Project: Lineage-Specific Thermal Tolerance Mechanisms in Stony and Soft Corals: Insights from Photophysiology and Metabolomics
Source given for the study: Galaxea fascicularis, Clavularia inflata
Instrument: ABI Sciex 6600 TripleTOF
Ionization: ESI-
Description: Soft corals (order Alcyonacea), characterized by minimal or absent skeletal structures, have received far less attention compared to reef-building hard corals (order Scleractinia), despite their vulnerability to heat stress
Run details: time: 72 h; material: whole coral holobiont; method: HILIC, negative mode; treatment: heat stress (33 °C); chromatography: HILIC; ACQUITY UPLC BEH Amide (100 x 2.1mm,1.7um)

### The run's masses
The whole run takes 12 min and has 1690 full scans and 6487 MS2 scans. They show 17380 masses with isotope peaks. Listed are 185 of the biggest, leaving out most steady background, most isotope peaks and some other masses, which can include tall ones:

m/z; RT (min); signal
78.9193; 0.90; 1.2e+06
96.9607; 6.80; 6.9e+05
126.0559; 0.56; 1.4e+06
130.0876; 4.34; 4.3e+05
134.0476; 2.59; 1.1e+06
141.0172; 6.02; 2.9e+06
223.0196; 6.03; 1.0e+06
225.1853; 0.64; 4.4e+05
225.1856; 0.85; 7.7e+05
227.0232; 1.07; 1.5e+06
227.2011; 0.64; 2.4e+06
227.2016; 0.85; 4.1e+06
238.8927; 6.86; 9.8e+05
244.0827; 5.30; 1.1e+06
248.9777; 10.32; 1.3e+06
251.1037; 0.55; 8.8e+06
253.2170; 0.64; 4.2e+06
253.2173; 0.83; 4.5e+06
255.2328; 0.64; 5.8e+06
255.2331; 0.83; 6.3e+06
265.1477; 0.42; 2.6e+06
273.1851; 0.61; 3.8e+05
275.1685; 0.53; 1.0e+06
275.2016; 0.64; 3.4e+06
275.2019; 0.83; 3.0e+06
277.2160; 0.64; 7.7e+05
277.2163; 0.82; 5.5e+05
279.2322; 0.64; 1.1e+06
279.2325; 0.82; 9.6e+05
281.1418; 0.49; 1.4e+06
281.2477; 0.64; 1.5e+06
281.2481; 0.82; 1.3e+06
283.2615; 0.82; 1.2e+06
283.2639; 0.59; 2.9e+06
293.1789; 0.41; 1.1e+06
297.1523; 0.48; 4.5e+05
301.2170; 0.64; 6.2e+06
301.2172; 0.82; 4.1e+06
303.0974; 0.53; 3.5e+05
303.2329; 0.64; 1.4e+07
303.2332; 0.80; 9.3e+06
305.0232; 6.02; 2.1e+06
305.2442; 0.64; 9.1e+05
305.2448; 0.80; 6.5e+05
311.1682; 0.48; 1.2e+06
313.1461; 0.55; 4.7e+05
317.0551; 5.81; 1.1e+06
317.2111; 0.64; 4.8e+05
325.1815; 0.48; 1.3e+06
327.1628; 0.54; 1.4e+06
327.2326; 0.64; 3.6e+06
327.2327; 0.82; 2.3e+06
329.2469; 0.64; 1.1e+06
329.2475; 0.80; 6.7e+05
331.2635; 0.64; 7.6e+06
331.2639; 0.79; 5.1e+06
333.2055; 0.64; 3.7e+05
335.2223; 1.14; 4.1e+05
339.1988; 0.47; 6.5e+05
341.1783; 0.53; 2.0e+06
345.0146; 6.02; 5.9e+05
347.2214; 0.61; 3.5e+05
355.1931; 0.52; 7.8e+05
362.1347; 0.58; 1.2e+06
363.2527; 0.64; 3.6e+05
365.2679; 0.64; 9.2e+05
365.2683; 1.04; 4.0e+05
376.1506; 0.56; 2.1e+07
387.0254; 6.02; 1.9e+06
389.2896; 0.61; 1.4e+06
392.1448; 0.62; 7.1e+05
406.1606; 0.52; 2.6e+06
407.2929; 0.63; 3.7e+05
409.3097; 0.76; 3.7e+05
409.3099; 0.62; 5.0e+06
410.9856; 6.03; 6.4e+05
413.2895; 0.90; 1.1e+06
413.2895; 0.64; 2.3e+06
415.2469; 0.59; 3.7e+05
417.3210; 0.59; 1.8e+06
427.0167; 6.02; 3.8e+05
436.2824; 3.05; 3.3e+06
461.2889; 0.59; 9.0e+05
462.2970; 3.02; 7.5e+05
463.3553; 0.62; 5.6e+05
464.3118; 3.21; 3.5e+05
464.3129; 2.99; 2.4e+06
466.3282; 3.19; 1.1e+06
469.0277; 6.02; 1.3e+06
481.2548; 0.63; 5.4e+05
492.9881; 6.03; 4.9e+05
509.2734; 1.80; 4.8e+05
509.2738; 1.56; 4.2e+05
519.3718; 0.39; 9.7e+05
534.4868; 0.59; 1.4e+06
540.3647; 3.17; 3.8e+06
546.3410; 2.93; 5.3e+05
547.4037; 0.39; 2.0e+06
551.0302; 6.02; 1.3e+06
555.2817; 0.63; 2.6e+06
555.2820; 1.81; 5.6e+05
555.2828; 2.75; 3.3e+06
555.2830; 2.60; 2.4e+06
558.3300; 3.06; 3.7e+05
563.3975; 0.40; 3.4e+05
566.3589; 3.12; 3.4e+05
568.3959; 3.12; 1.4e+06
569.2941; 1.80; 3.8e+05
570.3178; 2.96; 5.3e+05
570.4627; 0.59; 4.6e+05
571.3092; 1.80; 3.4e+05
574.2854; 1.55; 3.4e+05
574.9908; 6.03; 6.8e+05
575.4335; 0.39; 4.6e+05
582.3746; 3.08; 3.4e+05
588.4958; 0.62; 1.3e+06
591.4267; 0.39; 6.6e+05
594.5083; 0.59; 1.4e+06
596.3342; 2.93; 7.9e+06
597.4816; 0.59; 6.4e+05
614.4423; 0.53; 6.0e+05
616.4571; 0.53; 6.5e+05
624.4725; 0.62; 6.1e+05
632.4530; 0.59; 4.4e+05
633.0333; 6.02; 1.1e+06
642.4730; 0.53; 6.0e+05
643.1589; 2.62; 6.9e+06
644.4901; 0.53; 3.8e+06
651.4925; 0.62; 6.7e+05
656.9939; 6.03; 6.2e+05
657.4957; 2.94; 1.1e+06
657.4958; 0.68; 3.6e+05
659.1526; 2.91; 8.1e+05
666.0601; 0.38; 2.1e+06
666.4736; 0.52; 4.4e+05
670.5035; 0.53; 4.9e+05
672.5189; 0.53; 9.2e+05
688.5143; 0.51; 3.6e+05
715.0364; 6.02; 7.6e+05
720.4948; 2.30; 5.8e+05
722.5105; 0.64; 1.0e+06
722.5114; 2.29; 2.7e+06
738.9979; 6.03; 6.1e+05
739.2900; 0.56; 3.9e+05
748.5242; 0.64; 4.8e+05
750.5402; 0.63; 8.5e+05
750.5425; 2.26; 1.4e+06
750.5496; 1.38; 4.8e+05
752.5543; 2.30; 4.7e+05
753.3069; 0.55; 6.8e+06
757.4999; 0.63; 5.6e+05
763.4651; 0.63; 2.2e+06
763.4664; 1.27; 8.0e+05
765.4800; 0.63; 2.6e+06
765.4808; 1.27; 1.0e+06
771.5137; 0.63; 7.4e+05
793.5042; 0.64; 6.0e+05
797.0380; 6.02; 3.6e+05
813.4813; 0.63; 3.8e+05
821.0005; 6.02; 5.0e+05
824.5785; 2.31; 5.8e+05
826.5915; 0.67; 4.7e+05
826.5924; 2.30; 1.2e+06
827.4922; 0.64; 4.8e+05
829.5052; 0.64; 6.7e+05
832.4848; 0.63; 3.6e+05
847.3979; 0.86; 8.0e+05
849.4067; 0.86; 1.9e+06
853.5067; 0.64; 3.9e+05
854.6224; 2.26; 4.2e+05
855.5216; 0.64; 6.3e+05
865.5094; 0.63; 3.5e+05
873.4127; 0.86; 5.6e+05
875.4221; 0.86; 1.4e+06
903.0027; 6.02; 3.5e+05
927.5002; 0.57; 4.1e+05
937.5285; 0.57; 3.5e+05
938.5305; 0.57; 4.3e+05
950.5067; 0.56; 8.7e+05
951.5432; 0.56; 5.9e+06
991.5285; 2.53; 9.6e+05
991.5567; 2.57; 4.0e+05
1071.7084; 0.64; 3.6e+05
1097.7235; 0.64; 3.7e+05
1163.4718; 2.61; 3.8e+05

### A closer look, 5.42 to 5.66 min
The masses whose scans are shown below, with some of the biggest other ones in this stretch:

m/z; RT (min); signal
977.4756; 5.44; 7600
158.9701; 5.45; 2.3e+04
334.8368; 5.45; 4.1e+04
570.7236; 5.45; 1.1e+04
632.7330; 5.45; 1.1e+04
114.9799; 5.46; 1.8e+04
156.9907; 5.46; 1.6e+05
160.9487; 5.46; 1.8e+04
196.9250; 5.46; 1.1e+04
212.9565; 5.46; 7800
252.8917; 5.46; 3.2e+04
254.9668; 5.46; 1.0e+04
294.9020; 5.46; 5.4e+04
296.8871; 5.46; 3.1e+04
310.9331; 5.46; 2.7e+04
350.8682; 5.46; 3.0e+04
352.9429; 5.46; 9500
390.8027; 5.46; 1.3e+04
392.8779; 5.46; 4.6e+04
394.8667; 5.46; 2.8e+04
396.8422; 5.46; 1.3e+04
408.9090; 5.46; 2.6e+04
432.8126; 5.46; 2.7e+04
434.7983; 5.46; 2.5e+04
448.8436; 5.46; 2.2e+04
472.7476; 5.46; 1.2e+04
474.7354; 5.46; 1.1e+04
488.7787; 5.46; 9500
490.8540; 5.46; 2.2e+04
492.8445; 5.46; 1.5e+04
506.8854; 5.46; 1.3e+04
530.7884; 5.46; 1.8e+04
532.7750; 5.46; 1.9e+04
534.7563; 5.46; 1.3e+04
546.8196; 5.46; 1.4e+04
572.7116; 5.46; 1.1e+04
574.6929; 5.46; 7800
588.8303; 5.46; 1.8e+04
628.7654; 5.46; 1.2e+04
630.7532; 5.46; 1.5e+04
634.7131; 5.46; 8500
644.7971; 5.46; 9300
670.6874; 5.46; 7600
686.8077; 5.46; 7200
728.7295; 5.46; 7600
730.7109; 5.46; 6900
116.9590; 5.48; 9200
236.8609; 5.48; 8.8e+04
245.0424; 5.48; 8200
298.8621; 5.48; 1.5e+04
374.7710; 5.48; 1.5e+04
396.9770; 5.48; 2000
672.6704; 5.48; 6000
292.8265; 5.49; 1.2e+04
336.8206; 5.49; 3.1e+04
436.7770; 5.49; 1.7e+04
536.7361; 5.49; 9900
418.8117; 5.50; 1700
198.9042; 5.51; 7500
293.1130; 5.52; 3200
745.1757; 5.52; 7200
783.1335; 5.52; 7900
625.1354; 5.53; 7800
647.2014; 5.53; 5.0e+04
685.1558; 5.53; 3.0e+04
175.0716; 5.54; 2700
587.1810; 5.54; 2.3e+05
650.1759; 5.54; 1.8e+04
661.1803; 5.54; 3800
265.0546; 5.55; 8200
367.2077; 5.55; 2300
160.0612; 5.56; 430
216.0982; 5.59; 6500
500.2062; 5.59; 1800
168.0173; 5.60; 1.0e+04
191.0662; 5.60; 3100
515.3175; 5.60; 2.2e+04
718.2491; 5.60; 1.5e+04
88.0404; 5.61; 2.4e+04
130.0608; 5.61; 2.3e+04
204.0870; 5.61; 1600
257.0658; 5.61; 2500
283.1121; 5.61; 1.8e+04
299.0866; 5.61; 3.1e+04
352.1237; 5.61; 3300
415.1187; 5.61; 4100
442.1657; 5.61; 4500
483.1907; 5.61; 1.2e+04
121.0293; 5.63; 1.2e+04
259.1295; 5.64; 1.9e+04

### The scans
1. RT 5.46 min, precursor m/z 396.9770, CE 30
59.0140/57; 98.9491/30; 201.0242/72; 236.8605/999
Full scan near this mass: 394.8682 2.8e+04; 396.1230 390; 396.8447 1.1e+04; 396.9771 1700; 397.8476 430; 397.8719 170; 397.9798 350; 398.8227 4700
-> Reads as inorganic or metal-containing ion. The spectrum may be mixed.

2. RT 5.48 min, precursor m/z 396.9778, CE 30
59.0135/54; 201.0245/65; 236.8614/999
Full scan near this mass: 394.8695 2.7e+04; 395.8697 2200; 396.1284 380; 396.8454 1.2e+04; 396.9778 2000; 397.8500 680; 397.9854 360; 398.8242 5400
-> Reads as inorganic or metal-containing ion. The spectrum may be mixed.

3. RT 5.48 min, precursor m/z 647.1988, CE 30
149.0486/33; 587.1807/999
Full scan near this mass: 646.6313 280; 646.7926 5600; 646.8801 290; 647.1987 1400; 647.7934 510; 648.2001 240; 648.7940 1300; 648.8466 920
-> Likely formula C22H36O18 ([M+CH3COO]-, ion C24H39O20-). Likely class: Organooxygen compounds. This ion alone may not settle the call. The spectrum may be mixed.
Peak formulas, by exact mass:
- 587.1807: C22H35O18- (C2H4O2 lost)

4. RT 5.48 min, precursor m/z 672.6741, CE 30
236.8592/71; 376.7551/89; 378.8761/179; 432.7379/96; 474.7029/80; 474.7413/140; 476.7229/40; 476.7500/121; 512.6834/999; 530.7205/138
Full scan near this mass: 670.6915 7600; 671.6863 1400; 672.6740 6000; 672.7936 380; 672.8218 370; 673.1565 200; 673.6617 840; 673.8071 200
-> Reads as inorganic or metal-containing ion. This scan alone may not settle the call.

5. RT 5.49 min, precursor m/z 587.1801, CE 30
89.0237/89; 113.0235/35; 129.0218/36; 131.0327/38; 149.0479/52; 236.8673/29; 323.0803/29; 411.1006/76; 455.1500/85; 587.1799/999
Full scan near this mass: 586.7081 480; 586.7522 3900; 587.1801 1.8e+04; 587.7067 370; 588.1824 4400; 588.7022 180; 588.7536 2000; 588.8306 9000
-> Elutes with scan 3, and the two masses fit one molecule, C22H36O18, as [M+CH3COO]- there and [M-H]- here. The ion is then C22H35O18-.
Peak formulas, by exact mass:
- 89.0237: C3H5O3-
- 113.0235: C5H5O3-
- 323.0803: C8H19O13-
- 411.1006: C11H23O16-
- 455.1500: C21H27O11-
- 587.1799: precursor

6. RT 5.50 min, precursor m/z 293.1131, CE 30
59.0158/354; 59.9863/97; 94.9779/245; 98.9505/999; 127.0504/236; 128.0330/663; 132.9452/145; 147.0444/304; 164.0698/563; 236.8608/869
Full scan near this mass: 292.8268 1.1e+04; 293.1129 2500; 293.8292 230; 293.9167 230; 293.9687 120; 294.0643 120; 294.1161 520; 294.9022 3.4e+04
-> Ion formula C14H17N2O5-; adduct and structure open. Some main peaks are unassigned, so the spectrum may be mixed. The spectrum may be mixed.

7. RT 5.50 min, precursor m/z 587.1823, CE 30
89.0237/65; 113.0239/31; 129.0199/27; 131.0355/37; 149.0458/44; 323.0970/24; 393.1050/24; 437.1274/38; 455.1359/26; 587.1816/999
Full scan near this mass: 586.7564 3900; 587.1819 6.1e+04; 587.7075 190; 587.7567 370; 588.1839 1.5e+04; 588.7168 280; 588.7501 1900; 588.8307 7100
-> Appears at about the same time as scan 3, and together they fit one molecule, C22H36O18, as [M+CH3COO]- there and [M-H]- here. So this ion is probably C22H35O18-.
Peak formulas, by exact mass:
- 89.0237: C3H5O3-
- 113.0239: C5H5O3-
- 129.0199: C5H5O4-
- 131.0355: C5H7O4-
- 149.0458: C5H9O5-
- 323.0970: C12H19O10-
- 393.1050: C15H21O12-
- 437.1274: C17H25O13-
- 455.1359: C17H27O14-
- 587.1816: precursor

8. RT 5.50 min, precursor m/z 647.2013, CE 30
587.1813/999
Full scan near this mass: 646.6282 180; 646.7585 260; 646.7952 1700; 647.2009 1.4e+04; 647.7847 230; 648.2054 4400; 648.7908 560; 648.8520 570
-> Likely formula C22H36O18 ([M+CH3COO]-, ion C24H39O20-). Likely class: Organooxygen compounds. This ion alone may not settle the call.
Peak formulas, by exact mass:
- 587.1813: C22H35O18- (C2H4O2 lost)

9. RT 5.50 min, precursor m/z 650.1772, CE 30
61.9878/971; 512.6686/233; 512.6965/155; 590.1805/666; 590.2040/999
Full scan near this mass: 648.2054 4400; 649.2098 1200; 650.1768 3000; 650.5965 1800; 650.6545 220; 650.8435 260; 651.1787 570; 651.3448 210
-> Comes out with scan 3, and together they fit one molecule, C22H36O18, as [M+CH3COO]- there and [M+NO3]- here. Without that clue: Ranked ion formulas (unconfirmed): C33H33NO11P-, score 0.26.

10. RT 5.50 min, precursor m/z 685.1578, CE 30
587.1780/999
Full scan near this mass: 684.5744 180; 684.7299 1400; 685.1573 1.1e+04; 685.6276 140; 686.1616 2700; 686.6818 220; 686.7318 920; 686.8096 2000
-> Best ion formula, uncertain: C29H33O19-. This ion alone may not settle the call. Some main peaks are unassigned, so the spectrum may be mixed.

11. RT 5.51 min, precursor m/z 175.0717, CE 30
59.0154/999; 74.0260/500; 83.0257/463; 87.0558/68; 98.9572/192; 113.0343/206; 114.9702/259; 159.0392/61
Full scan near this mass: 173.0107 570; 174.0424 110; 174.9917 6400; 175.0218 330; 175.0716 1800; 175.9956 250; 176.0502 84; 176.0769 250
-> Likely formula C6H12N2O4 ([M-H]-, ion C6H11N2O4-). The spectrum may be mixed.
Peak formulas, by exact mass:
- 59.0154: C2H3O2-
- 74.0260: C2H4NO2-
- 83.0257: C3H3N2O- (C3H8O3 lost)
- 87.0558: C3H7N2O- (C3H4O3 lost)
- 113.0343: C4H5N2O2- (C2H6O2 lost)
- 159.0392: C5H7N2O4- (CH4 lost)

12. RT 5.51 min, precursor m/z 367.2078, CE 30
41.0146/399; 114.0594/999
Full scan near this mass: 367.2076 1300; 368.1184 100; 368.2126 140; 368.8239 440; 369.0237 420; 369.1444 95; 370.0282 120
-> Best ion formula, uncertain: C16H27N6O4-. This scan alone may not settle the call. Some main peaks are unassigned, so the spectrum may be mixed.

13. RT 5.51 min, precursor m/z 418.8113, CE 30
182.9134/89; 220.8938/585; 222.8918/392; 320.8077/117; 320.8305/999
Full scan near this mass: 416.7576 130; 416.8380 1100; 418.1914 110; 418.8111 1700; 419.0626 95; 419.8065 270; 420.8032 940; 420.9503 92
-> Reads as inorganic or metal-containing ion. This scan alone may not settle the call.

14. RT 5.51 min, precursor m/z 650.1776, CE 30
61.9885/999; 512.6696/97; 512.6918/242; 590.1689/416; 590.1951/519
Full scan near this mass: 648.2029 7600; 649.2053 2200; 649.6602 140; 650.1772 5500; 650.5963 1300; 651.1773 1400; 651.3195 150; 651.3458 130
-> Comes out with scan 3, and the two masses fit one molecule, C22H36O18, as [M+CH3COO]- there and [M+NO3]- here. From this scan alone: Ranked ion formulas (unconfirmed): C33H33NO11P-, score 0.26; C40H28NO8-, score 0.23.

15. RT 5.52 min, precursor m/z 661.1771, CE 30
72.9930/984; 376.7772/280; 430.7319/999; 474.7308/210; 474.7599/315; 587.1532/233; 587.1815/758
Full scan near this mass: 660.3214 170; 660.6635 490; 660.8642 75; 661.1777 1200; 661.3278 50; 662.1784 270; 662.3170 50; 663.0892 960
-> Mass differences fit C2H2O3 to 587.1815. By mass alone: 72.9930 C2HO3-.

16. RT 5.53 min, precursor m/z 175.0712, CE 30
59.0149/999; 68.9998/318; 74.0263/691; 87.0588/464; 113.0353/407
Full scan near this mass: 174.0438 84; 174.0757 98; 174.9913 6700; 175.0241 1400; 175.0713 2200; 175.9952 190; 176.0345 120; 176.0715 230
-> Likely formula C6H12N2O4 ([M-H]-, ion C6H11N2O4-). Likely class: Carboxylic acids and derivatives. The spectrum may be mixed.
Peak formulas, by exact mass:
- 59.0149: C2H3O2-
- 68.9998: C3HO2-
- 74.0263: C2H4NO2-
- 113.0353: C4H5N2O2- (C2H6O2 lost)

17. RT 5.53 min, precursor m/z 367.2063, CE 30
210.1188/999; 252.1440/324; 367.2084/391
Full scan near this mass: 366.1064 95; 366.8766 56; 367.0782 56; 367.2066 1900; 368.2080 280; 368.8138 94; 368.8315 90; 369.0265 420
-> Best ion formula, uncertain: C16H27N6O4-. This scan alone may not settle the call.
Candidates for C16H28N6O4 [M-H]-, with the chance of each:
- Pro-Arg-Pro, N=C(N)NCCCC(NC(=O)C1CCCN1)C(=O)N1CCCC1C(=O)O (0.10)
- H-arg-pro-pro-oh sulfate salt, NC(N)=NCCCC(N)C(=O)N1CCCC1C(=O)N1CCCC1C(=O)O (0.05)
- not listed (0.85)
Peak formulas, by exact mass:
- 210.1188: C5H16N5O4-
- 252.1440: C11H18N5O2-
- 367.2084: precursor

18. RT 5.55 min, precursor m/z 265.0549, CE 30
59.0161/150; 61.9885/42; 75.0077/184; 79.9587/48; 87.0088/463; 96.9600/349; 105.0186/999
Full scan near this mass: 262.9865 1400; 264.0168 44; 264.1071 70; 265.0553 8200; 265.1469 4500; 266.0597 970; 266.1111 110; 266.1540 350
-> By mass alone: 105.0186 C3H5O4-, 87.0088 C3H3O3-, 75.0077 C2H3O3-. Ranked ion formulas (unconfirmed): C13H13O4S-, score 0.36.

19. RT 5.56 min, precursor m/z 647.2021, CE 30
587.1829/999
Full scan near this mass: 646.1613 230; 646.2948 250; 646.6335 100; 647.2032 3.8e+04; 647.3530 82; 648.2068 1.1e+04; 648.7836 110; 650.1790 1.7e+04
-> Likely formula C22H36O18 ([M+CH3COO]-, ion C24H39O20-). Likely class: Organooxygen compounds. This ion alone may not settle the call.
Peak formulas, by exact mass:
- 587.1829: C22H35O18- (C2H4O2 lost)

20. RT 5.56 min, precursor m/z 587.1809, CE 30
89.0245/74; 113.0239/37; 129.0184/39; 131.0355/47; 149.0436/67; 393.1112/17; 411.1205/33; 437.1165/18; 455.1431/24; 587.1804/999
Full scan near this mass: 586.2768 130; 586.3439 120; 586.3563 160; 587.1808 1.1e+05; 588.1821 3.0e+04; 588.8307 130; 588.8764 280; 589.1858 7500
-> Appears at about the same time as scan 3, and the two masses fit one molecule, C22H36O18, as [M+CH3COO]- there and [M-H]- here. That would make the ion C22H35O18-.
Peak formulas, by exact mass:
- 89.0245: C3H5O3-
- 113.0239: C5H5O3-
- 129.0184: C5H5O4-
- 131.0355: C5H7O4-
- 149.0436: C5H9O5-
- 437.1165: C13H25O16-
- 455.1431: C17H27O14-
- 587.1804: precursor

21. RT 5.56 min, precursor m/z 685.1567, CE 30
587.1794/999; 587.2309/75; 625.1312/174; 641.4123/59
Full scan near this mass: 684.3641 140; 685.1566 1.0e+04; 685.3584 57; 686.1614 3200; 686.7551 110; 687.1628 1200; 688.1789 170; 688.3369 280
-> Mass differences fit C2H4O2 to 625.1312, H3PO4 to 587.1794.

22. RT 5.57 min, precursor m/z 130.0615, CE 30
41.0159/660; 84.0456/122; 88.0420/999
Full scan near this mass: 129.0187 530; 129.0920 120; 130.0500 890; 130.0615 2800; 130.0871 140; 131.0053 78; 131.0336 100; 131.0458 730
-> Ion formula C4H8N3O2-; adduct and structure open.
Peak formulas, by exact mass:
- 88.0420: C3H6NO2- (CH2N2 lost)

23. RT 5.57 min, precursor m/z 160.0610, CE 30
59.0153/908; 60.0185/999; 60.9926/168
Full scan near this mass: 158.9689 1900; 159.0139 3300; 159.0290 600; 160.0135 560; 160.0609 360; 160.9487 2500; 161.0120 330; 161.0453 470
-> Best ion formula, uncertain: C6H10NO4-. The spectrum may be mixed.
Peak formulas, by exact mass:
- 59.0153: C2H3O2-
- 60.9926: CHO3- (C5H9NO lost)

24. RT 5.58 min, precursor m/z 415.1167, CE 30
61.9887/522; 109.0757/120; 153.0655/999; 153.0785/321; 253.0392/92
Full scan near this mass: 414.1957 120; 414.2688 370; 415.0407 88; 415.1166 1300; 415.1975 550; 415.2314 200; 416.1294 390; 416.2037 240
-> Ranked ion formulas (unconfirmed): C17H23N2O8S-, score 0.09.

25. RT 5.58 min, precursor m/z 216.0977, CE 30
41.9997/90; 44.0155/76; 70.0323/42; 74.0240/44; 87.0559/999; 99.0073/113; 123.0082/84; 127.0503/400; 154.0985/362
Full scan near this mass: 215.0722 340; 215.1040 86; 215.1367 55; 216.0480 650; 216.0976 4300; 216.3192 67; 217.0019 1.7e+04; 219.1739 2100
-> [M-H]- of C8H15N3O4; a weak lead is Alanyl-l-glutamine, CC(N)C(=O)NC(CCC(N)=O)C(=O)O or something close to it. Likely class: Carboxylic acids and derivatives.
Peak formulas, by exact mass:
- 41.9997: CNO-
- 44.0155: CH2NO-
- 74.0240: C2H4NO2-
- 87.0559: C3H7N2O-
- 127.0503: C5H7N2O2- (C3H7NO2 lost)
- 154.0985: C7H12N3O- (CH2O3 lost)

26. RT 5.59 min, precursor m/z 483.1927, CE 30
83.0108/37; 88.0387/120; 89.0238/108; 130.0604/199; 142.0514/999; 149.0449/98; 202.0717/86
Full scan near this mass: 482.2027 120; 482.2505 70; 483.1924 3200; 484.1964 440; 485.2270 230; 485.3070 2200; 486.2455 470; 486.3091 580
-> Likely formula C9H14N4O4 ([2M-H]-, ion C18H27N8O8-). This ion alone may not settle the call.
Peak formulas, by exact mass:
- 89.0238: C3H5O3-
- 142.0514: C6H8NO3-

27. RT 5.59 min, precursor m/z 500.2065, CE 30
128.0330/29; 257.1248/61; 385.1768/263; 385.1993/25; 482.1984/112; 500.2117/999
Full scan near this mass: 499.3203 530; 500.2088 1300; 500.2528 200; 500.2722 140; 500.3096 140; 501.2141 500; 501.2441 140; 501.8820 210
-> Mass differences fit H2O to 482.1984.

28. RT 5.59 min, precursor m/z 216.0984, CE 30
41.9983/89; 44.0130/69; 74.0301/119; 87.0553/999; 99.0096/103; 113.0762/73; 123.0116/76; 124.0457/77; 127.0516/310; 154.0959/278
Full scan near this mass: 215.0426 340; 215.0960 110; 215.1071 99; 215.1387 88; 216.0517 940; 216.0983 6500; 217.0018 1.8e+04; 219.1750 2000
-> [M-H]- of C8H15N3O4; a weak lead is Alanyl-l-glutamine, CC(N)C(=O)NC(CCC(N)=O)C(=O)O or something close to it. Likely class: Carboxylic acids and derivatives.
Peak formulas, by exact mass:
- 41.9983: CNO-
- 44.0130: CH2NO-
- 87.0553: C3H7N2O-
- 99.0096: C4H3O3-
- 127.0516: C5H7N2O2- (C3H7NO2 lost)

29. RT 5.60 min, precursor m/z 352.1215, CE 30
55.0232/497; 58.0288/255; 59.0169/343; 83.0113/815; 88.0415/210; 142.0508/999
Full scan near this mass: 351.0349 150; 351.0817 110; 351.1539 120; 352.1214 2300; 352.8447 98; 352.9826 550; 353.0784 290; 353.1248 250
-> By mass alone: 88.0415 C3H6NO2-, 58.0288 C2H4NO-.

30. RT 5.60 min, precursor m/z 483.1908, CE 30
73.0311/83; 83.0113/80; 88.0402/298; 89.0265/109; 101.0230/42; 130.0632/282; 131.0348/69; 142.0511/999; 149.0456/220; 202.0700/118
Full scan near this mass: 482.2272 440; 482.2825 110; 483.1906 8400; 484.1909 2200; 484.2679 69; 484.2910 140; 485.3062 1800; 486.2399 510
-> By mass alone: 88.0402 C3H6NO2-, 73.0311 C3H5O2-.

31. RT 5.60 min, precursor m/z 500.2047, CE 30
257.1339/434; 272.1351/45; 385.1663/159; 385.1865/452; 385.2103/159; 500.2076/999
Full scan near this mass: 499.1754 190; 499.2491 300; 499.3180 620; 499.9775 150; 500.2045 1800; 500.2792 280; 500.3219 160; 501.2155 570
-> Ranked ion formulas (unconfirmed): C23H35NO9P-, score 0.11.

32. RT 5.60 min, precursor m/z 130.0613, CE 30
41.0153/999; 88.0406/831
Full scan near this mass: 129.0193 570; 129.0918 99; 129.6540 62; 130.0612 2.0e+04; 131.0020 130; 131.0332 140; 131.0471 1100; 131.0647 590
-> Appears at about the same time as scan 26, which has this ion among its fragments, so it may be a piece formed before the scan. Going by this scan only: Ion formula C4H8N3O2-; adduct and structure open. Likely class: Carboxylic acids and derivatives.
Peak formulas, by exact mass:
- 88.0406: C3H6NO2- (CH2N2 lost)

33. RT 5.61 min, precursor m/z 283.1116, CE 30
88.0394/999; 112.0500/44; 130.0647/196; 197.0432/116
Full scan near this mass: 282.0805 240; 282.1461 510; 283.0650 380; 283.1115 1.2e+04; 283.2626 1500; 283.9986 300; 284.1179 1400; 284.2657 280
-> Ranked ion formulas (unconfirmed): C13H19N2O3S-, score 0.62; C9H19N2O8-, score 0.13. If right, neutral C13H20N2O3S, [M-H]-. Under C13H19N2O3S-: assigned ions: 130.0647 C9H8N-, 88.0394 C3H6NO2-.

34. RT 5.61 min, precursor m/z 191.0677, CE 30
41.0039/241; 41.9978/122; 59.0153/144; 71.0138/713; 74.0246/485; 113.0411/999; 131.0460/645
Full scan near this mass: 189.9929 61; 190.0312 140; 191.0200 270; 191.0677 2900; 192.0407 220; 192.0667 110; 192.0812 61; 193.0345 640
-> Mass differences fit C2H4O2 to 131.0460. By mass alone: 74.0246 C2H4NO2-, 71.0138 C3H3O2-, 59.0153 C2H3O2-, 41.0039 C2HO-.

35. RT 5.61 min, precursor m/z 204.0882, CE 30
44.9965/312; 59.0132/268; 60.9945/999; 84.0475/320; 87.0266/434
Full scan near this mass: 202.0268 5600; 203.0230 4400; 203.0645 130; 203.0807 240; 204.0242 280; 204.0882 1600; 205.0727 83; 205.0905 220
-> Best ion formula, uncertain: C8H14NO5-. This scan alone may not settle the call.
Peak formulas, by exact mass:
- 44.9965: CHO2-
- 59.0132: C2H3O2-
- 60.9945: CHO3-

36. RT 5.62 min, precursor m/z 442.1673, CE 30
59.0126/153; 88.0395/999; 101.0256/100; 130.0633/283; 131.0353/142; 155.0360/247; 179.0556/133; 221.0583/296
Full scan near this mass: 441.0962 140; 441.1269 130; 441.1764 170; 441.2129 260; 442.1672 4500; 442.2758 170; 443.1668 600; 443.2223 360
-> By mass alone: 88.0395 C3H6NO2-, 59.0126 C2H3O2-. Ranked ion formulas (unconfirmed): C15H28N3O12-, score 0.45; C20H28NO10-, score 0.43.

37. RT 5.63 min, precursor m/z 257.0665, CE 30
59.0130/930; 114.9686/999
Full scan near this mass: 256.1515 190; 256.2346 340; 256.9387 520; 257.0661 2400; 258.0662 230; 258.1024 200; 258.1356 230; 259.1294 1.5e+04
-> Best ion formula, uncertain: C11H13O7-. Some main peaks are unassigned, so the spectrum may be mixed.

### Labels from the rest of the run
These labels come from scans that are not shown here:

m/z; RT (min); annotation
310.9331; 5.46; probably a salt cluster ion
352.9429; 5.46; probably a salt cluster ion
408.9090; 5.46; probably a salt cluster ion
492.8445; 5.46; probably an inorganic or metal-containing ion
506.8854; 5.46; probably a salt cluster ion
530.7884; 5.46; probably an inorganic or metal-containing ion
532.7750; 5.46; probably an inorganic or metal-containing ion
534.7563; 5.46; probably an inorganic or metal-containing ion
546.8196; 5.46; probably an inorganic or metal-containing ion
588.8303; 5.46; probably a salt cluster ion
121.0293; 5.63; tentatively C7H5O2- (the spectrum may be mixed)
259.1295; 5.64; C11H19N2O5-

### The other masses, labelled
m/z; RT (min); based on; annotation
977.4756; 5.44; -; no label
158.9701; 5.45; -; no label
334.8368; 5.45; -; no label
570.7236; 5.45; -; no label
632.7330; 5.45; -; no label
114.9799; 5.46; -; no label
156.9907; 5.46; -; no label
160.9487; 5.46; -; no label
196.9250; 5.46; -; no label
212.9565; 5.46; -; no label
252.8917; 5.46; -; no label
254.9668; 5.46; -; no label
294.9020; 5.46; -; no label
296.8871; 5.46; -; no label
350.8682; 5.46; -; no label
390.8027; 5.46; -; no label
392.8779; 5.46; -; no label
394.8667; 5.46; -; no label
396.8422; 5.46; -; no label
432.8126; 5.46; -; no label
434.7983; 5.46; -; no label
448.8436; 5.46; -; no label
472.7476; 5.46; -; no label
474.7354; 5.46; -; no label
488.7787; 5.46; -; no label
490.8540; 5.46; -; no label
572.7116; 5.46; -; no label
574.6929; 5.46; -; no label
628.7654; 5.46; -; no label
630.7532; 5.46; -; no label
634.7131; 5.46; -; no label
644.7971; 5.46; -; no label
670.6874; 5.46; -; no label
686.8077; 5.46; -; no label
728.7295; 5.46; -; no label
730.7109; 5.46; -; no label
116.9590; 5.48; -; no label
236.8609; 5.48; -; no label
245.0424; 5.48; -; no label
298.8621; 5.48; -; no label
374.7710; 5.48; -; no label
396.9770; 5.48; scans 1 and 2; probably an inorganic or metal-containing ion
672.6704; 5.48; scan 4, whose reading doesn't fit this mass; no label
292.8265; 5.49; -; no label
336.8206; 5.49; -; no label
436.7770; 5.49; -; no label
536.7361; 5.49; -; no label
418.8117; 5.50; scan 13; probably an inorganic or metal-containing ion
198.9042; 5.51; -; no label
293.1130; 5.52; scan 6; probably C14H17N2O5- (the spectrum may be mixed)
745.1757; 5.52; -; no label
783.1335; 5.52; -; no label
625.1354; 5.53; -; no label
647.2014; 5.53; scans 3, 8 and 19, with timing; probably [M+CH3COO]- of the molecule that gives 587.1810 (C22H36O18)
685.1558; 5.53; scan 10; tentatively C29H33O19- (the spectrum may be mixed)
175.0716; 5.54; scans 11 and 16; probably C6H12N2O4 [M-H]- (the spectrum may be mixed)
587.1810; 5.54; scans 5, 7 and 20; probably C22H36O18 [M-H]-
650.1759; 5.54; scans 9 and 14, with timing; probably [M+NO3]- of the molecule that gives 587.1810 (C22H36O18)
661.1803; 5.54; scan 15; no label
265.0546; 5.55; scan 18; no label
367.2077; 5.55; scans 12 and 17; tentatively C16H27N6O4- (the spectrum may be mixed)
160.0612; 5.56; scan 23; tentatively C6H10NO4- (the spectrum may be mixed)
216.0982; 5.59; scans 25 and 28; tentatively Alanyl-l-glutamine or an isomer, C8H15N3O4 [M-H]-
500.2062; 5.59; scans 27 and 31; no label
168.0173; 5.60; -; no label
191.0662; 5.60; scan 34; no label
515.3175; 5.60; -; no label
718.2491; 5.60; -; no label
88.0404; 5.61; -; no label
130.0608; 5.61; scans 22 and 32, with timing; C4H8N3O2-, probably an in-source fragment of the molecule that gives 483.1907 (C9H14N4O4)
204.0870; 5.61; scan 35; tentatively C8H14NO5-
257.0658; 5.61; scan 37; tentatively C11H13O7- (the spectrum may be mixed)
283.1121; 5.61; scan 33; no label
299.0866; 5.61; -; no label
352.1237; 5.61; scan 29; no label
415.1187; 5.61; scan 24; no label
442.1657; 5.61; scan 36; no label
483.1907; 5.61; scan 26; probably C9H14N4O4 [2M-H]-

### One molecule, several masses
- At 5.54 min, 3 masses probably come from one molecule, C22H36O18: 587.1810 [M-H]-, 647.2014 [M+CH3COO]- and 650.1759 [M+NO3]-.
- At 5.61 min, 2 masses probably come from one molecule, C9H14N4O4: 483.1907 [2M-H]- and 130.0608 fragment.